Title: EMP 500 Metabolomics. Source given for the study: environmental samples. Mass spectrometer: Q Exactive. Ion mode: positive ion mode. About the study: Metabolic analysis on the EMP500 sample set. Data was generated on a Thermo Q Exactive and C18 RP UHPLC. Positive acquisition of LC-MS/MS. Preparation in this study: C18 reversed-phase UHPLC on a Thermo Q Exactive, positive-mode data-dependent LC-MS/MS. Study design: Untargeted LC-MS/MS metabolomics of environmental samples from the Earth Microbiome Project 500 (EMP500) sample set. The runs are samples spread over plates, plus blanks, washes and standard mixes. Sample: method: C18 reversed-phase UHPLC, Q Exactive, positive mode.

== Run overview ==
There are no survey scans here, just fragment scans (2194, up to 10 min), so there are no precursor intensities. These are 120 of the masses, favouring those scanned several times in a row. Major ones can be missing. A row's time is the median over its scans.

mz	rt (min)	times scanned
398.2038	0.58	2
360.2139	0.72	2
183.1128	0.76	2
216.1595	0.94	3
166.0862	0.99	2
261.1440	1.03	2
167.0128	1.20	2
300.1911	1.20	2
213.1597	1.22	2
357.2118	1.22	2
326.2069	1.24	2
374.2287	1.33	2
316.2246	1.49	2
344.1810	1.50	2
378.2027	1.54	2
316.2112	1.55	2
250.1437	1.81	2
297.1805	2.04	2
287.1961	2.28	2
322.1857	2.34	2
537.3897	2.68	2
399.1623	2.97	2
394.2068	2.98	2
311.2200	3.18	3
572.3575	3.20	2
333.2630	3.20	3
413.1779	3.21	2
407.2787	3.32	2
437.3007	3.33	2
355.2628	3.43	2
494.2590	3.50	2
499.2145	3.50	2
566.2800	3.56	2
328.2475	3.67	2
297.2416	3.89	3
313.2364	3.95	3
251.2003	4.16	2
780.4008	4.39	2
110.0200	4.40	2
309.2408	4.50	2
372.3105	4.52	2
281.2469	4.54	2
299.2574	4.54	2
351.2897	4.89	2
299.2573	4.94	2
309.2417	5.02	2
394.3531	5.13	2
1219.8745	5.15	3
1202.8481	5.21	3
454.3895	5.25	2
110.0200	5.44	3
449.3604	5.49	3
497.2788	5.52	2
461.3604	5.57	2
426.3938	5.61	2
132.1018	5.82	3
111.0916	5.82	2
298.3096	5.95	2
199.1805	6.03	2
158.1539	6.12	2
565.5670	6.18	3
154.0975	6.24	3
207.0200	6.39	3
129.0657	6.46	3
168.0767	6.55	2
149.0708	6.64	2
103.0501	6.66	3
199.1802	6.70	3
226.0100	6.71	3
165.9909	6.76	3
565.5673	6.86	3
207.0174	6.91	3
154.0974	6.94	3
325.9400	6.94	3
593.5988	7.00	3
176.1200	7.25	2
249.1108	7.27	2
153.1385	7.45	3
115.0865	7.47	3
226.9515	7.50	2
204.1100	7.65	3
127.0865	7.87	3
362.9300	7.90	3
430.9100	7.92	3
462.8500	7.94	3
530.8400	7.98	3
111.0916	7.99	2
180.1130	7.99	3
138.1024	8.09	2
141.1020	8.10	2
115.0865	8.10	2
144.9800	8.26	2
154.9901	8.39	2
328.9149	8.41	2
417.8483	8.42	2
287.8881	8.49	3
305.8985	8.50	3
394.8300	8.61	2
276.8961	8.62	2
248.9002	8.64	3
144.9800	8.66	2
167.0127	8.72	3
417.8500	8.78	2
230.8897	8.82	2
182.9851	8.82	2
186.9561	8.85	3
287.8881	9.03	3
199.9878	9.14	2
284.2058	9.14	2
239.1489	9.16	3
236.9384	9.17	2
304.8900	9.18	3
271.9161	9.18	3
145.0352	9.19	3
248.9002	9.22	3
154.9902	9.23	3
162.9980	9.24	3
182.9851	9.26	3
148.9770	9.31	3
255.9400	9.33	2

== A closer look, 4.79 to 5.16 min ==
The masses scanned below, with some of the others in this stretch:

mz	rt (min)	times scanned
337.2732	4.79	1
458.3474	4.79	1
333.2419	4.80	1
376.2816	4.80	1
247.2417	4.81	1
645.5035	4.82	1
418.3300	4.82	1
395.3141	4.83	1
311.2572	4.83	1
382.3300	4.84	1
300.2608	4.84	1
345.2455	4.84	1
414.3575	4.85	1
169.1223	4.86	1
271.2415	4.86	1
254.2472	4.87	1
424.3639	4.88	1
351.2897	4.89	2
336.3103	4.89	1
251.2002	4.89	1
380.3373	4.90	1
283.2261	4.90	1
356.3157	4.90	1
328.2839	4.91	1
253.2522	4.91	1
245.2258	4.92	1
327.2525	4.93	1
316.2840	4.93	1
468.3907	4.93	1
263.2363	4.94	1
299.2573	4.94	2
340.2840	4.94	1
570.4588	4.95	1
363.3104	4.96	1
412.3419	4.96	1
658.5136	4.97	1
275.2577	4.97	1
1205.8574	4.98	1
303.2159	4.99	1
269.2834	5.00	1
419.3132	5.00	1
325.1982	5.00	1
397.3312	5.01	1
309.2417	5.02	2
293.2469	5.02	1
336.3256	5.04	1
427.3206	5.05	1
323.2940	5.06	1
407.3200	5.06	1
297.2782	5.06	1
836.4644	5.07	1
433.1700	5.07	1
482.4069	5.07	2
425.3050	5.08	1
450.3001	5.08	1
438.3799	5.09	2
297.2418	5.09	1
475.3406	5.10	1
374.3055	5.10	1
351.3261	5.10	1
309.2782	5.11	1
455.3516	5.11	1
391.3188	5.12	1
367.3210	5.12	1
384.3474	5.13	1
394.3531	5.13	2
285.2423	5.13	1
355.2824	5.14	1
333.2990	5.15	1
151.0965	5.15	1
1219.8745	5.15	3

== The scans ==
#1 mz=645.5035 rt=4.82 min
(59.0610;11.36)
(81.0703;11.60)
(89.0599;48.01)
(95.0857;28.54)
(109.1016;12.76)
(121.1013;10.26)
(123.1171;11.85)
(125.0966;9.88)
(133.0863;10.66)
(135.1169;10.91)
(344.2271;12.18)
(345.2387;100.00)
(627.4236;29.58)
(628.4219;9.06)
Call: By mass alone: 135.1169 C10H15+, 133.0863 C6H13O3+, 125.0966 C8H13O+, 123.1171 C9H15+, 121.1013 C9H13+, 109.1016 C8H13+, 95.0857 C7H11+, 89.0599 C4H9O2+, 81.0703 C6H9+, 59.0610 C2H7N2+. Often a marker: 89.0599 (polyethylene glycol unit); isomers are possible. Candidate ion formulas, none certain: C35H69N2O8+ 0.24.

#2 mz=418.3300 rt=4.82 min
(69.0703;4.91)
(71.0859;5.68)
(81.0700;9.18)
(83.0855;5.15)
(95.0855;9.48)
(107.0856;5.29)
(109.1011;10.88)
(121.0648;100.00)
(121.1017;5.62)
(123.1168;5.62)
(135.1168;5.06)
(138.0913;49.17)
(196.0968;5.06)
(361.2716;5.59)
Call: Ion C26H44NO3+, likely [M+H]+ of C26H43NO3; structure open. Confidence 0.78. Class: Phenols.
Fragment ions: m/z 69.0703 C5H9+; m/z 71.0859 C5H11+; m/z 81.0700 C6H9+; m/z 83.0855 C6H11+; m/z 95.0855 C7H11+; m/z 107.0856 C8H11+; m/z 109.1011 C8H13+; m/z 121.0648 C8H9O+; m/z 121.1017 C9H13+; m/z 123.1168 C9H15+; m/z 135.1168 C10H15+; m/z 138.0913 C8H12NO+; m/z 196.0968 C10H14NO3+

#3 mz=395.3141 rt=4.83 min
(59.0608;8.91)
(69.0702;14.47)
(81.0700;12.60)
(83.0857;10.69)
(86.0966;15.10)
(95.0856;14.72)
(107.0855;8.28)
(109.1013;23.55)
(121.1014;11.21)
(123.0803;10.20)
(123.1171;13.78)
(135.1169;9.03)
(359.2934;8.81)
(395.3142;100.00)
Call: Losses from the precursor: 2 H2O to 359.2934. By mass alone: 135.1169 C10H15+, 123.1171 C9H15+, 121.1014 C9H13+, 109.1013 C8H13+, 107.0855 C8H11+, 95.0856 C7H11+, 86.0966 C5H12N+, 83.0857 C6H11+, 81.0700 C6H9+, 69.0702 C5H9+, 59.0608 C2H7N2+. Often a marker: 86.0966 (leucine or isoleucine immonium); isomers are possible.

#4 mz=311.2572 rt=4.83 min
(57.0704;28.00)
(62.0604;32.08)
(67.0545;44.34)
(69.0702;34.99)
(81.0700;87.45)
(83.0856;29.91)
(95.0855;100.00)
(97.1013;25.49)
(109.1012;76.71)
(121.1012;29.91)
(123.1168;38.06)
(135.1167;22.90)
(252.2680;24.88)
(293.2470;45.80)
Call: Probably FA 18:2;O methyl ester, C19H34O3, as [M+H]+. Confidence 0.73.
Fragment ions: m/z 57.0704 C4H9+; m/z 67.0545 C5H7+; m/z 69.0702 C5H9+; m/z 81.0700 C6H9+; m/z 83.0856 C6H11+; m/z 95.0855 C7H11+; m/z 97.1013 C7H13+; m/z 109.1012 C8H13+; m/z 121.1012 C9H13+; m/z 123.1168 C9H15+; m/z 135.1167 C10H15+; m/z 293.2470 C19H33O2+ (loss of H2O)

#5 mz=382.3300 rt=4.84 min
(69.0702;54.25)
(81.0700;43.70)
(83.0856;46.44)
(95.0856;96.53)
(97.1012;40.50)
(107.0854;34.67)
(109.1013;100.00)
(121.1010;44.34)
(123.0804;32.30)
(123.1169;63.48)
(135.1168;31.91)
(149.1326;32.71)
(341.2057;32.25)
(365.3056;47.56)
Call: Ion C23H44NO3+, likely [M+NH4]+ of C23H40O3; structure open. Confidence 0.92.
Fragment ions: m/z 69.0702 C5H9+; m/z 81.0700 C6H9+; m/z 83.0856 C6H11+; m/z 95.0856 C7H11+; m/z 97.1012 C7H13+; m/z 107.0854 C8H11+; m/z 109.1013 C8H13+; m/z 121.1010 C9H13+; m/z 123.0804 C8H11O+; m/z 123.1169 C9H15+; m/z 135.1168 C10H15+; m/z 149.1326 C11H17+; m/z 365.3056 C23H41O3+ (loss of NH3)

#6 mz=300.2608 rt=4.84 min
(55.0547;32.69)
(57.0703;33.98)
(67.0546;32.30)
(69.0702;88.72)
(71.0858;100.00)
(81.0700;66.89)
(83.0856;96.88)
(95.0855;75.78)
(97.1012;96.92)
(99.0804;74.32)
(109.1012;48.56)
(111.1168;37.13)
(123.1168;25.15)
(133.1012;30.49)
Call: Best ion formula, uncertain: C18H35O3+. The selected precursor is its M+1 isotope peak. Confidence 0.79.

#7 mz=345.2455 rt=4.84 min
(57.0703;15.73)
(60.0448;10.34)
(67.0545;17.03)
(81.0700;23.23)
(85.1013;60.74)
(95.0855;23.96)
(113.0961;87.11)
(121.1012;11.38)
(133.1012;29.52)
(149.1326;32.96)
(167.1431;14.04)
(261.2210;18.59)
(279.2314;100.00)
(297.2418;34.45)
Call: Best ion formula, uncertain: C19H37O3S+. A better scan would help confirm this. Confidence 0.77.
Fragment ions: m/z 57.0703 C4H9+; m/z 67.0545 C5H7+; m/z 81.0700 C6H9+; m/z 85.1013 C6H13+; m/z 95.0855 C7H11+; m/z 113.0961 C7H13O+; m/z 121.1012 C9H13+; m/z 133.1012 C10H13+; m/z 149.1326 C11H17+; m/z 167.1431 C11H19O+; m/z 261.2210 C18H29O+; m/z 279.2314 C18H31O2+; m/z 297.2418 C18H33O3+ (loss of CH4S)

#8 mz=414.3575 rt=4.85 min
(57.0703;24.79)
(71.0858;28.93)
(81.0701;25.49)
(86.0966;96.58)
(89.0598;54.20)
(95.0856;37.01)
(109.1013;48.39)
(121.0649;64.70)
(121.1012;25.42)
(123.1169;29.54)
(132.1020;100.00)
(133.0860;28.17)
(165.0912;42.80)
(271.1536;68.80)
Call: Ion formula C24H48NO4+; adduct and structure open. Confidence 1.00.
Fragment ions: m/z 57.0703 C4H9+; m/z 71.0858 C5H11+; m/z 81.0701 C6H9+; m/z 86.0966 C5H12N+; m/z 95.0856 C7H11+; m/z 109.1013 C8H13+; m/z 121.0649 C8H9O+; m/z 121.1012 C9H13+; m/z 123.1169 C9H15+; m/z 132.1020 C6H14NO2+; m/z 165.0912 C10H13O2+

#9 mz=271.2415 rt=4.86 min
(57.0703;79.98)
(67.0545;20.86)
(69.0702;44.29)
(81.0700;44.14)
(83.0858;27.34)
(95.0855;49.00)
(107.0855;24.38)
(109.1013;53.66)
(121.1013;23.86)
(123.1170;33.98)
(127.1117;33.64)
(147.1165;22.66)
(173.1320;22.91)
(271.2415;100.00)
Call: Ion formula C20H31+; adduct and structure open. A better scan would help confirm this. Confidence 0.98.
Fragment ions: m/z 57.0703 C4H9+; m/z 67.0545 C5H7+; m/z 69.0702 C5H9+; m/z 81.0700 C6H9+; m/z 83.0858 C6H11+; m/z 95.0855 C7H11+; m/z 107.0855 C8H11+; m/z 109.1013 C8H13+; m/z 121.1013 C9H13+; m/z 123.1170 C9H15+; m/z 147.1165 C11H15+; m/z 173.1320 C13H17+ (loss of C7H14); m/z 271.2415 C20H31+ (precursor)

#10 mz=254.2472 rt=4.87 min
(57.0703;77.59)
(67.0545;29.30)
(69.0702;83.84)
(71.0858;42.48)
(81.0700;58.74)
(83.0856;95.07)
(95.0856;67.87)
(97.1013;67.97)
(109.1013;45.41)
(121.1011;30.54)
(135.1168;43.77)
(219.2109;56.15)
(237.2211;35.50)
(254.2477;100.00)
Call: Ion C16H32NO+, likely [M+H]+ of C16H31NO; structure open. Confidence 0.75.
Fragment ions: m/z 57.0703 C4H9+; m/z 67.0545 C5H7+; m/z 69.0702 C5H9+; m/z 71.0858 C5H11+; m/z 81.0700 C6H9+; m/z 83.0856 C6H11+; m/z 95.0856 C7H11+; m/z 97.1013 C7H13+; m/z 109.1013 C8H13+; m/z 121.1011 C9H13+; m/z 135.1168 C10H15+; m/z 219.2109 C16H27+ (loss of H2O + NH3); m/z 237.2211 C16H29O+ (loss of NH3); m/z 254.2477 C16H32NO+ (precursor)

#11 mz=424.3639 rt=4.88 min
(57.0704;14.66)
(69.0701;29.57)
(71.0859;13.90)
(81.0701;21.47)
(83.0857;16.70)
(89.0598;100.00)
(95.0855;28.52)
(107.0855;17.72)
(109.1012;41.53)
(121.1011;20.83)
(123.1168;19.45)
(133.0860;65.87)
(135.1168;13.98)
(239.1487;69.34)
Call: Likely Laureth-5, CCCCCCCCCCCCOCCOCCOCCOCCOCCO or a close isomer (C22H46O6, [M+NH4]+). Confidence 0.73. Class: Organooxygen compounds.
Possible structures for C22H46O6 [M+NH4]+ (probability): Laureth-5, CCCCCCCCCCCCOCCOCCOCCOCCOCCO, p=0.18; CCCCCCCCCCC(C)OCCOCCOCCOCCOCCO, p=0.08; CCCCCCCCCC(CC)OCCOCCOCCOCCOCCO, p=0.05; other, p=0.69
Fragment ions: m/z 57.0704 C4H9+; m/z 69.0701 C5H9+; m/z 71.0859 C5H11+; m/z 81.0701 C6H9+; m/z 83.0857 C6H11+; m/z 95.0855 C7H11+; m/z 107.0855 C8H11+; m/z 109.1012 C8H13+; m/z 121.1011 C9H13+; m/z 123.1168 C9H15+; m/z 135.1168 C10H15+; m/z 239.1487 C10H23O6+

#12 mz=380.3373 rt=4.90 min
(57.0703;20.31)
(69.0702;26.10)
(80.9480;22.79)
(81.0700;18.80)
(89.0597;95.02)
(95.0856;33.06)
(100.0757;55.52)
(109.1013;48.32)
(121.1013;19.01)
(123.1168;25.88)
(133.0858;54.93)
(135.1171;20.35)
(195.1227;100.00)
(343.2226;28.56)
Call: Ion formula C20H46NO5+; adduct and structure open. Confidence 0.99.
Fragment ions: m/z 57.0703 C4H9+; m/z 69.0702 C5H9+; m/z 81.0700 C6H9+; m/z 95.0856 C7H11+; m/z 109.1013 C8H13+; m/z 121.1013 C9H13+; m/z 123.1168 C9H15+; m/z 135.1171 C10H15+; m/z 195.1227 C8H19O5+

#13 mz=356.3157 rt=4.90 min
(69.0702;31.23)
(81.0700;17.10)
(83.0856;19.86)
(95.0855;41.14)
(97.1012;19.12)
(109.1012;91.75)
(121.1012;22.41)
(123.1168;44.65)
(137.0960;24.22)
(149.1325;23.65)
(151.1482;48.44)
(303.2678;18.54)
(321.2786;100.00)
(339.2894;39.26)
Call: Ion C21H42NO3+, likely [M+NH4]+ of C21H38O3; structure open. Confidence 0.98.
Fragment ions: m/z 69.0702 C5H9+; m/z 81.0700 C6H9+; m/z 83.0856 C6H11+; m/z 95.0855 C7H11+; m/z 97.1012 C7H13+; m/z 109.1012 C8H13+; m/z 121.1012 C9H13+; m/z 123.1168 C9H15+; m/z 137.0960 C9H13O+; m/z 149.1325 C11H17+; m/z 151.1482 C11H19+; m/z 303.2678 C21H35O+ (loss of 2 H2O + NH3); m/z 321.2786 C21H37O2+ (loss of H2O + NH3); m/z 339.2894 C21H39O3+ (loss of NH3)

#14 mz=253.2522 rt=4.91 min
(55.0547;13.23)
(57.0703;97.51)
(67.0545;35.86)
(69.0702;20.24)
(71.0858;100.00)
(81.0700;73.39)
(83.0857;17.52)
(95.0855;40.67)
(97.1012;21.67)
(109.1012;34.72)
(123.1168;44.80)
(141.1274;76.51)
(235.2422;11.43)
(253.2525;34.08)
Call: Ion formula C17H33O+; adduct and structure open. Confidence 1.00.
Fragment ions: m/z 55.0547 C4H7+; m/z 57.0703 C4H9+; m/z 67.0545 C5H7+; m/z 69.0702 C5H9+; m/z 71.0858 C5H11+; m/z 81.0700 C6H9+; m/z 83.0857 C6H11+; m/z 95.0855 C7H11+; m/z 97.1012 C7H13+; m/z 109.1012 C8H13+; m/z 123.1168 C9H15+; m/z 141.1274 C9H17O+; m/z 235.2422 C17H31+ (loss of H2O); m/z 253.2525 C17H33O+ (precursor)

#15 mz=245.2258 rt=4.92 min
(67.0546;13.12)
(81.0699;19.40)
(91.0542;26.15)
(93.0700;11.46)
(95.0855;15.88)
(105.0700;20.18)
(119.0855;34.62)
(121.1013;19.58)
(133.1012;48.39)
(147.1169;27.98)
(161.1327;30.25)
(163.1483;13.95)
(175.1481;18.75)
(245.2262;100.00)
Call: Ion formula C18H29+; adduct and structure open. Confidence 1.00.
Fragment ions: m/z 67.0546 C5H7+; m/z 81.0699 C6H9+; m/z 91.0542 C7H7+; m/z 93.0700 C7H9+; m/z 95.0855 C7H11+; m/z 105.0700 C8H9+; m/z 119.0855 C9H11+; m/z 121.1013 C9H13+; m/z 133.1012 C10H13+; m/z 147.1169 C11H15+ (loss of C7H14); m/z 161.1327 C12H17+ (loss of C6H12); m/z 163.1483 C12H19+ (loss of C6H10); m/z 175.1481 C13H19+ (loss of C5H10); m/z 245.2262 C18H29+ (precursor)

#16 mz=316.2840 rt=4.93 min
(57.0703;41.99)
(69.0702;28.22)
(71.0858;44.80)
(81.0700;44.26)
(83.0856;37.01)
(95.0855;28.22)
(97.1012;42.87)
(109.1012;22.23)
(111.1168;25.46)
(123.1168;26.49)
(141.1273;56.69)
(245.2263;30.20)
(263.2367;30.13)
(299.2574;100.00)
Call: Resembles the [M+NH4]+ spectrum of Neodihydroprotolichesterinic acid (CC1C(=O)OC(CCCCCCCCCC(C)(C)C)C1C(=O)O, m/z 344.2795); the precursor differs by -CO. Ion C18H38NO3+, neutral C18H34O3. Treat the relationship as a lead only.
Fragment ions: m/z 57.0703 C4H9+; m/z 69.0702 C5H9+; m/z 71.0858 C5H11+; m/z 81.0700 C6H9+; m/z 83.0856 C6H11+; m/z 95.0855 C7H11+; m/z 97.1012 C7H13+; m/z 109.1012 C8H13+; m/z 111.1168 C8H15+; m/z 123.1168 C9H15+; m/z 245.2263 C18H29+; m/z 263.2367 C18H31O+ (loss of 2 H2O + NH3); m/z 299.2574 C18H35O3+ (loss of NH3)

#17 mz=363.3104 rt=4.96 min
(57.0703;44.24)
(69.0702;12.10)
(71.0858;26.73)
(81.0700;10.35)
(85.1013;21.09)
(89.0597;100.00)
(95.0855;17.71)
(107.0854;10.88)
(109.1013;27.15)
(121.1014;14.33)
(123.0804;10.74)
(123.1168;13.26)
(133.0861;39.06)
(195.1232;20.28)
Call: [M+H]+ of C20H42O5; a weak lead is 3,6,9,12-Tetraoxatetracosan-1-ol, CCCCCCCCCCCCOCCOCCOCCOCCO or something close to it. Confidence 0.63. Class: Organooxygen compounds.
Fragment ions: m/z 57.0703 C4H9+; m/z 69.0702 C5H9+; m/z 71.0858 C5H11+; m/z 81.0700 C6H9+; m/z 85.1013 C6H13+; m/z 95.0855 C7H11+; m/z 107.0854 C8H11+; m/z 109.1013 C8H13+; m/z 121.1014 C9H13+; m/z 123.0804 C8H11O+; m/z 123.1168 C9H15+; m/z 195.1232 C8H19O5+

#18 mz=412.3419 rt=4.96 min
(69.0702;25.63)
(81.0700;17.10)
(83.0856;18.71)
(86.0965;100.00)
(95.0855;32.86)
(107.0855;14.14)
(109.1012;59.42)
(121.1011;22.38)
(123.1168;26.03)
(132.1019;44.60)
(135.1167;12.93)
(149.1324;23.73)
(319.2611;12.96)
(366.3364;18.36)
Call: Ion formula C24H46NO4+; adduct and structure open. Confidence 1.00.
Fragment ions: m/z 69.0702 C5H9+; m/z 81.0700 C6H9+; m/z 83.0856 C6H11+; m/z 86.0965 C5H12N+; m/z 95.0855 C7H11+; m/z 107.0855 C8H11+; m/z 109.1012 C8H13+; m/z 121.1011 C9H13+; m/z 123.1168 C9H15+; m/z 132.1019 C6H14NO2+; m/z 135.1167 C10H15+; m/z 149.1324 C11H17+; m/z 366.3364 C23H44NO2+ (loss of CH2O2)

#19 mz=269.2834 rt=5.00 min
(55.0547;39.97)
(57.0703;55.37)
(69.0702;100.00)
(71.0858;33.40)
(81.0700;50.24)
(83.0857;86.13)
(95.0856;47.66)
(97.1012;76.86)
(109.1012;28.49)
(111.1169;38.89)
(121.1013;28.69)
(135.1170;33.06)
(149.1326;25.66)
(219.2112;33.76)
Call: A weak lead: FOH 18:1, C18H36O, [M+H]+. Confidence 0.55.
Fragment ions: m/z 55.0547 C4H7+; m/z 57.0703 C4H9+; m/z 69.0702 C5H9+; m/z 71.0858 C5H11+; m/z 81.0700 C6H9+; m/z 83.0857 C6H11+; m/z 95.0856 C7H11+; m/z 97.1012 C7H13+; m/z 109.1012 C8H13+; m/z 111.1169 C8H15+

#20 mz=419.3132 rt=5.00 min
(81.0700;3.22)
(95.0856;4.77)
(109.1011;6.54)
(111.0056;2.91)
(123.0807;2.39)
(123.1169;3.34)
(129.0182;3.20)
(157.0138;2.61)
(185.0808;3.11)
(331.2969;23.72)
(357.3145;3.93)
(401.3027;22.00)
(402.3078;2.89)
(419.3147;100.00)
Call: Ion C24H44NaO4+, likely [M+Na]+ of C24H44O4; structure open. Confidence 0.96.
Fragment ions: m/z 81.0700 C6H9+; m/z 95.0856 C7H11+; m/z 109.1011 C8H13+; m/z 111.0056 C3H4NaO3+; m/z 123.0807 C8H11O+; m/z 123.1169 C9H15+; m/z 129.0182 C5H5O4+; m/z 185.0808 C9H13O4+; m/z 331.2969 C21H40NaO+ (loss of C3H4O3); m/z 357.3145 C23H42NaO+ (loss of CH2O3); m/z 401.3027 C24H42NaO3+ (loss of H2O); m/z 419.3147 C24H44NaO4+ (precursor)

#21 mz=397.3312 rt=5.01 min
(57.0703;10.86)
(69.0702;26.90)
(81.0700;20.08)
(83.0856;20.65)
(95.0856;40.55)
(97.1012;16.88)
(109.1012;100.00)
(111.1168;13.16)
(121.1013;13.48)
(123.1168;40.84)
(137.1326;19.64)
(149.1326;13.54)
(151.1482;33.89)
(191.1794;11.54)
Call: Elutes with scan 20, and together they fit one molecule, C24H44O4, as [M+Na]+ there and [M+H]+ here. The ion is then C24H45O4+.
Fragment ions: m/z 57.0703 C4H9+; m/z 69.0702 C5H9+; m/z 81.0700 C6H9+; m/z 83.0856 C6H11+; m/z 95.0856 C7H11+; m/z 97.1012 C7H13+; m/z 109.1012 C8H13+; m/z 111.1168 C8H15+; m/z 121.1013 C9H13+; m/z 123.1168 C9H15+; m/z 137.1326 C10H17+; m/z 149.1326 C11H17+; m/z 151.1482 C11H19+; m/z 191.1794 C14H23+

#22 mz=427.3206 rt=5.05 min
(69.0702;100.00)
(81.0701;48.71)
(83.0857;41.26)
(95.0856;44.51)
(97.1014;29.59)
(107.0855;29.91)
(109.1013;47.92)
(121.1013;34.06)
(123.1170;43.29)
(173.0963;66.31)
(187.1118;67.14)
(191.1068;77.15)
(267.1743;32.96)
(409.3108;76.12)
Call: Ion formula C28H43O3+; adduct and structure open. Confidence 1.00.
Fragment ions: m/z 69.0702 C5H9+; m/z 81.0701 C6H9+; m/z 83.0857 C6H11+; m/z 95.0856 C7H11+; m/z 97.1014 C7H13+; m/z 107.0855 C8H11+; m/z 109.1013 C8H13+; m/z 121.1013 C9H13+; m/z 123.1170 C9H15+; m/z 173.0963 C12H13O+; m/z 187.1118 C13H15O+; m/z 191.1068 C12H15O2+; m/z 267.1743 C19H23O+; m/z 409.3108 C28H41O2+ (loss of H2O)

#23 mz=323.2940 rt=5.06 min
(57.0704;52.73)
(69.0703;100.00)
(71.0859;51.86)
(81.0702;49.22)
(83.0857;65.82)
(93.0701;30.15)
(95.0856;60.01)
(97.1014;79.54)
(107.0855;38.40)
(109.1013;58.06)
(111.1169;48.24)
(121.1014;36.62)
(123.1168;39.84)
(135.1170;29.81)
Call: Ion formula C21H39O2+; adduct and structure open. Confidence 1.00.
Fragment ions: m/z 57.0704 C4H9+; m/z 69.0703 C5H9+; m/z 71.0859 C5H11+; m/z 81.0702 C6H9+; m/z 83.0857 C6H11+; m/z 93.0701 C7H9+; m/z 95.0856 C7H11+; m/z 97.1014 C7H13+; m/z 107.0855 C8H11+; m/z 109.1013 C8H13+; m/z 111.1169 C8H15+; m/z 121.1014 C9H13+; m/z 123.1168 C9H15+; m/z 135.1170 C10H15+

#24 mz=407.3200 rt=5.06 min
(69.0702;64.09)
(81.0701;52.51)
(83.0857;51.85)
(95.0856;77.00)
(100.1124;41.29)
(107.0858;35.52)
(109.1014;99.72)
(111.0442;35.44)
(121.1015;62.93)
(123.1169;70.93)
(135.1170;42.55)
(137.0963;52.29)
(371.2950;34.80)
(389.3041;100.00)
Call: By mass alone: 137.0963 C9H13O+, 135.1170 C10H15+, 123.1169 C9H15+, 121.1015 C9H13+, 109.1014 C8H13+, 107.0858 C8H11+, 100.1124 C6H14N+, 95.0856 C7H11+, 83.0857 C6H11+, 81.0701 C6H9+, 69.0702 C5H9+.

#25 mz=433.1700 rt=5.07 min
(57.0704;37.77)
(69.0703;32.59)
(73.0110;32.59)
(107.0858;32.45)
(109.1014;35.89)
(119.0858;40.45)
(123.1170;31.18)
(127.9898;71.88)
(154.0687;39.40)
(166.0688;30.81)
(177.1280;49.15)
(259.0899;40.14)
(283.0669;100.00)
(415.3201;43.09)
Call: [M+H]+ of C19H28O11; a weak lead is osmanthuside H, OCC1(O)COC(OCC2OC(OCCc3ccc(O)cc3)C(O)C(O)C2O)C1O or something close to it. Confidence 0.58.
Possible structures for C19H28O11 [M+H]+ (probability): osmanthuside H, OCC1(O)COC(OCC2OC(OCCc3ccc(O)cc3)C(O)C(O)C2O)C1O, p=0.44; other, p=0.56
Fragment ions: m/z 57.0704 C4H9+; m/z 69.0703 C5H9+; m/z 107.0858 C8H11+; m/z 109.1014 C8H13+; m/z 119.0858 C9H11+; m/z 123.1170 C9H15+; m/z 177.1280 C12H17O+; m/z 283.0669 C9H15O10+

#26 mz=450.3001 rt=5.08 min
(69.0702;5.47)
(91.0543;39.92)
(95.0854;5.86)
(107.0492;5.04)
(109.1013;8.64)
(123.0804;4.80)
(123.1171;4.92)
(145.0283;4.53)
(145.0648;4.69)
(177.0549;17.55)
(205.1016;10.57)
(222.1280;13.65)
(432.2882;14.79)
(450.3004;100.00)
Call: Precursor ion composition C29H40NO3+; no structure assigned.
Fragment ions: m/z 69.0702 C5H9+; m/z 91.0543 C7H7+; m/z 95.0854 C7H11+; m/z 107.0492 C7H7O+; m/z 109.1013 C8H13+; m/z 123.0804 C8H11O+; m/z 123.1171 C9H15+; m/z 145.0283 C9H5O2+; m/z 145.0648 C10H9O+; m/z 177.0549 C10H9O3+; m/z 205.1016 C16H13+; m/z 222.1280 C16H16N+; m/z 432.2882 C29H38NO2+ (loss of H2O); m/z 450.3004 C29H40NO3+ (precursor)

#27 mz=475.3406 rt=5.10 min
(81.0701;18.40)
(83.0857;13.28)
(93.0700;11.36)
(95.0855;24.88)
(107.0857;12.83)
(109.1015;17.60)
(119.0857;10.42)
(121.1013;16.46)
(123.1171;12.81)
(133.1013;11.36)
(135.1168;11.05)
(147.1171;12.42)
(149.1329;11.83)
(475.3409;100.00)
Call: Best ion formula, uncertain: C29H47O5+. Confidence 0.76.
Fragment ions: m/z 81.0701 C6H9+; m/z 83.0857 C6H11+; m/z 93.0700 C7H9+; m/z 95.0855 C7H11+; m/z 107.0857 C8H11+; m/z 109.1015 C8H13+; m/z 119.0857 C9H11+; m/z 121.1013 C9H13+; m/z 123.1171 C9H15+; m/z 133.1013 C10H13+; m/z 135.1168 C10H15+; m/z 147.1171 C11H15+; m/z 149.1329 C11H17+; m/z 475.3409 C29H47O5+ (precursor)

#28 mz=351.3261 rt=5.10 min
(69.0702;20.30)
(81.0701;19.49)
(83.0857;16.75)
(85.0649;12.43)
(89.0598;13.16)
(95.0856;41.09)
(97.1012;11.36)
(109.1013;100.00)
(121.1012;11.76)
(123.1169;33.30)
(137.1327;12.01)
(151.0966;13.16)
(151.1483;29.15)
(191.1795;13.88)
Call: Ion C23H43O2+, likely [M+H]+ of C23H42O2; structure open. Confidence 0.79.
Fragment ions: m/z 69.0702 C5H9+; m/z 81.0701 C6H9+; m/z 83.0857 C6H11+; m/z 85.0649 C5H9O+; m/z 95.0856 C7H11+; m/z 97.1012 C7H13+; m/z 109.1013 C8H13+; m/z 121.1012 C9H13+; m/z 123.1169 C9H15+; m/z 137.1327 C10H17+; m/z 151.1483 C11H19+; m/z 191.1795 C14H23+

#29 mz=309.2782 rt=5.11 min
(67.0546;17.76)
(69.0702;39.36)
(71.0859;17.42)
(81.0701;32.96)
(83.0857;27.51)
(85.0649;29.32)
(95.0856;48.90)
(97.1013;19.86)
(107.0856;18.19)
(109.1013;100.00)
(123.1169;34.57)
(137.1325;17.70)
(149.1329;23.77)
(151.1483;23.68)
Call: Ion formula C20H37O2+; adduct and structure open. Confidence 1.00.
Fragment ions: m/z 67.0546 C5H7+; m/z 69.0702 C5H9+; m/z 71.0859 C5H11+; m/z 81.0701 C6H9+; m/z 83.0857 C6H11+; m/z 85.0649 C5H9O+; m/z 95.0856 C7H11+; m/z 97.1013 C7H13+; m/z 107.0856 C8H11+; m/z 109.1013 C8H13+; m/z 123.1169 C9H15+; m/z 137.1325 C10H17+; m/z 149.1329 C11H17+; m/z 151.1483 C11H19+

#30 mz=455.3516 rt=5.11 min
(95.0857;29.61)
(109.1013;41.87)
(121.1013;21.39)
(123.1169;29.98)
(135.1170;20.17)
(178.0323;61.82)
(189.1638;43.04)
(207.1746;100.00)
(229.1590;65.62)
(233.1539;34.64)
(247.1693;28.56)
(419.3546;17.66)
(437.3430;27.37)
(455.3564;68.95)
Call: Losses from the precursor: H2O to 437.3430. By mass alone: 135.1170 C10H15+, 123.1169 C9H15+, 121.1013 C9H13+, 109.1013 C8H13+, 95.0857 C7H11+.

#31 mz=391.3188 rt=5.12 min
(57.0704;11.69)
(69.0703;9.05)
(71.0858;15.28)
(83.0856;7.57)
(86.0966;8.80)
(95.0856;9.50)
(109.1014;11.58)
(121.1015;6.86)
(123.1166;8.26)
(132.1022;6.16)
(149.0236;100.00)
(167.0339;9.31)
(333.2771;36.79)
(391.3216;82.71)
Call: Best ion formula, uncertain: C25H43O3+. A better scan would help confirm this.

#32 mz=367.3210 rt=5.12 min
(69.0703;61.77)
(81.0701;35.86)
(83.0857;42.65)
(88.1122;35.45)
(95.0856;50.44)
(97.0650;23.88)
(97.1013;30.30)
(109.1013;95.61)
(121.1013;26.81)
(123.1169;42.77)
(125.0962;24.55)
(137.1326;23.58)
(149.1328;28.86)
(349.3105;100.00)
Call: Ion formula C23H43O3+; adduct and structure open. Confidence 0.97.
Fragment ions: m/z 69.0703 C5H9+; m/z 81.0701 C6H9+; m/z 83.0857 C6H11+; m/z 95.0856 C7H11+; m/z 97.0650 C6H9O+; m/z 97.1013 C7H13+; m/z 109.1013 C8H13+; m/z 121.1013 C9H13+; m/z 123.1169 C9H15+; m/z 125.0962 C8H13O+; m/z 137.1326 C10H17+; m/z 149.1328 C11H17+; m/z 349.3105 C23H41O2+ (loss of H2O)

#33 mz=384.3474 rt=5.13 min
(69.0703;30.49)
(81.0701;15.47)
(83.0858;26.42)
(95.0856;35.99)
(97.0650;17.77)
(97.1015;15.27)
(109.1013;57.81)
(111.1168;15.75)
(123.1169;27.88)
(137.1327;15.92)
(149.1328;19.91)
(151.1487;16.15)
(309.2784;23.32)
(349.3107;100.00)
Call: Ion C23H46NO3+, likely [M+NH4]+ of C23H42O3; structure open. Confidence 0.96.
Fragment ions: m/z 69.0703 C5H9+; m/z 81.0701 C6H9+; m/z 83.0858 C6H11+; m/z 95.0856 C7H11+; m/z 97.0650 C6H9O+; m/z 97.1015 C7H13+; m/z 109.1013 C8H13+; m/z 111.1168 C8H15+; m/z 123.1169 C9H15+; m/z 137.1327 C10H17+; m/z 149.1328 C11H17+; m/z 151.1487 C11H19+; m/z 309.2784 C20H37O2+ (loss of C3H9NO); m/z 349.3107 C23H41O2+ (loss of H2O + NH3)

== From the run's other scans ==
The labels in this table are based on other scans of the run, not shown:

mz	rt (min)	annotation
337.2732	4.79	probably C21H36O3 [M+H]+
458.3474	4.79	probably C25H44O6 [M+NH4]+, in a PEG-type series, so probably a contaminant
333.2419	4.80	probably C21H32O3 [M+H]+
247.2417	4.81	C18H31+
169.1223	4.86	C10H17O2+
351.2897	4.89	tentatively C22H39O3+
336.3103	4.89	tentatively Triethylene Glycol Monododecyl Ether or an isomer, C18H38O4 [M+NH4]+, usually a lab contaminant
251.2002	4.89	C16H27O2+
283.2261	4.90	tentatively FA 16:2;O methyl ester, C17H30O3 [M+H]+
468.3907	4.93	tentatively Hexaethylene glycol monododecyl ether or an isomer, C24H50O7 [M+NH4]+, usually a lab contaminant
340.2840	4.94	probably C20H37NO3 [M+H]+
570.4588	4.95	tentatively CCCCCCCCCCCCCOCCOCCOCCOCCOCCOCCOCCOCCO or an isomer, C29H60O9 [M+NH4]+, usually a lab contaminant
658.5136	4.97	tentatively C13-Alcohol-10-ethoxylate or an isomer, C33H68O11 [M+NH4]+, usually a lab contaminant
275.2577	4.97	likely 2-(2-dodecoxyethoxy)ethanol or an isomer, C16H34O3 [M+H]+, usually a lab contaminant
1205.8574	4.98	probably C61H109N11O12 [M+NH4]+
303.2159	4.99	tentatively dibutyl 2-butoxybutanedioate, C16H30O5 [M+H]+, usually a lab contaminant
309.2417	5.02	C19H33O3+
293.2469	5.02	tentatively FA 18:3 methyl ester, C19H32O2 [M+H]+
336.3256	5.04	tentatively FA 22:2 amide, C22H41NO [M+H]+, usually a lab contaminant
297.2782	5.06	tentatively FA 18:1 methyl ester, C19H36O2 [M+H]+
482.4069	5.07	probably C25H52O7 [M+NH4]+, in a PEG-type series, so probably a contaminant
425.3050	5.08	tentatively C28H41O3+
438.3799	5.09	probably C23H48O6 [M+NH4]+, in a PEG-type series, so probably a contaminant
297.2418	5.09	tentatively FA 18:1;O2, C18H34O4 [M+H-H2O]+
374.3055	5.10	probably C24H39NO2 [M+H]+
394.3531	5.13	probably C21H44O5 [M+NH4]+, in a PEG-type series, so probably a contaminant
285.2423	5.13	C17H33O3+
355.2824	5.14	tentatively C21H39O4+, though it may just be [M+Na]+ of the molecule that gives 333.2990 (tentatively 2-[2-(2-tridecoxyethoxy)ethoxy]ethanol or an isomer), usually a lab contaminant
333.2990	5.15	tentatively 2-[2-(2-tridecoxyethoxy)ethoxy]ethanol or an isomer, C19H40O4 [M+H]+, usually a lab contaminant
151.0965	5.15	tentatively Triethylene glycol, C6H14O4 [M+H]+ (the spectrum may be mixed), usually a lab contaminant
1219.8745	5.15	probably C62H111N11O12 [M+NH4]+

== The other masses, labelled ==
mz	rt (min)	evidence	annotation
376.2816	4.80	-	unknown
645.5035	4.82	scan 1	unknown
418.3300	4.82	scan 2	probably C26H43NO3 [M+H]+
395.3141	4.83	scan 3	unknown
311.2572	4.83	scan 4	likely FA 18:2;O methyl ester, C19H34O3 [M+H]+
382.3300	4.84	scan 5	probably C23H40O3 [M+NH4]+
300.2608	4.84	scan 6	perhaps an isotope peak of C18H35O3+
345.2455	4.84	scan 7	tentatively C19H37O3S+
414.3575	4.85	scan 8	C24H48NO4+
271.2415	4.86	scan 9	probably C20H31+
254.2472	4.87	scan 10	probably C16H31NO [M+H]+
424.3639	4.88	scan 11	likely Laureth-5 or an isomer, C22H46O6 [M+NH4]+, usually a lab contaminant
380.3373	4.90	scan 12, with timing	probably [M+NH4]+ of the molecule that gives 363.3104 (tentatively 3,6,9,12-Tetraoxatetracosan-1-ol or an isomer), usually a lab contaminant
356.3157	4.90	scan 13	probably C21H38O3 [M+NH4]+
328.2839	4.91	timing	probably [M+NH4]+ of the molecule that gives 311.2572 (likely FA 18:2;O methyl ester)
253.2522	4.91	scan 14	C17H33O+
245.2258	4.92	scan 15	C18H29+
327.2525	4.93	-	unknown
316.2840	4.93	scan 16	probably C18H34O3 [M+NH4]+
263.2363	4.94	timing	probably [M+H-2H2O]+ of the molecule that gives 316.2840 (C18H34O3)
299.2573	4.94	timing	probably [M+H]+ of the molecule that gives 316.2840 (C18H34O3)
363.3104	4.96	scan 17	tentatively 3,6,9,12-Tetraoxatetracosan-1-ol or an isomer, C20H42O5 [M+H]+, usually a lab contaminant
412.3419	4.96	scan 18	C24H46NO4+
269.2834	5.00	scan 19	tentatively FOH 18:1, C18H36O [M+H]+
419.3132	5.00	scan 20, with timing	probably [M+Na]+ of the molecule that gives 397.3312 (C24H44O4)
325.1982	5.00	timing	probably [M+Na]+ of the molecule that gives 303.2159 (tentatively dibutyl 2-butoxybutanedioate), usually a lab contaminant
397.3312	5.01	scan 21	probably C24H44O4 [M+H]+
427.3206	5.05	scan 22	C28H43O3+
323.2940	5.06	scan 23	C21H39O2+
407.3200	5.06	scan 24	unknown
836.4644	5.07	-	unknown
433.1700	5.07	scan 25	tentatively osmanthuside H or an isomer, C19H28O11 [M+H]+
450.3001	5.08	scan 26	C29H40NO3+
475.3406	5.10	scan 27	tentatively C29H47O5+
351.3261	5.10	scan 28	probably C23H42O2 [M+H]+
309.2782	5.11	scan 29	C20H37O2+
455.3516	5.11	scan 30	unknown
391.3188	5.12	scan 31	tentatively C25H43O3+
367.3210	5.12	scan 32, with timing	probably [M+H]+ of the molecule that gives 384.3474 (C23H42O3)
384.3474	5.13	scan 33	probably C23H42O3 [M+NH4]+

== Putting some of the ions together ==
- At 4.83 min, 2 masses probably come from one molecule, likely FA 18:2;O methyl ester (C19H34O3): 311.2572 [M+H]+ and 328.2839 [M+NH4]+.
- At 4.93 min, 3 masses probably come from one molecule, C18H34O3: 316.2840 [M+NH4]+, 299.2573 [M+H]+ and 263.2363 [M+H-2H2O]+.
- At 4.96 min, 2 masses probably come from one molecule, tentatively 3,6,9,12-Tetraoxatetracosan-1-ol or an isomer (C20H42O5), usually a lab contaminant: 363.3104 [M+H]+ and 380.3373 [M+NH4]+.
- At 4.99 min, 2 masses probably come from one molecule, tentatively dibutyl 2-butoxybutanedioate (C16H30O5), usually a lab contaminant: 303.2159 [M+H]+ and 325.1982 [M+Na]+.
- At 5.01 min, 2 masses probably come from one molecule, C24H44O4: 397.3312 [M+H]+ and 419.3132 [M+Na]+.
- At 5.13 min, 2 masses probably come from one molecule, C23H42O3: 384.3474 [M+NH4]+ and 367.3210 [M+H]+.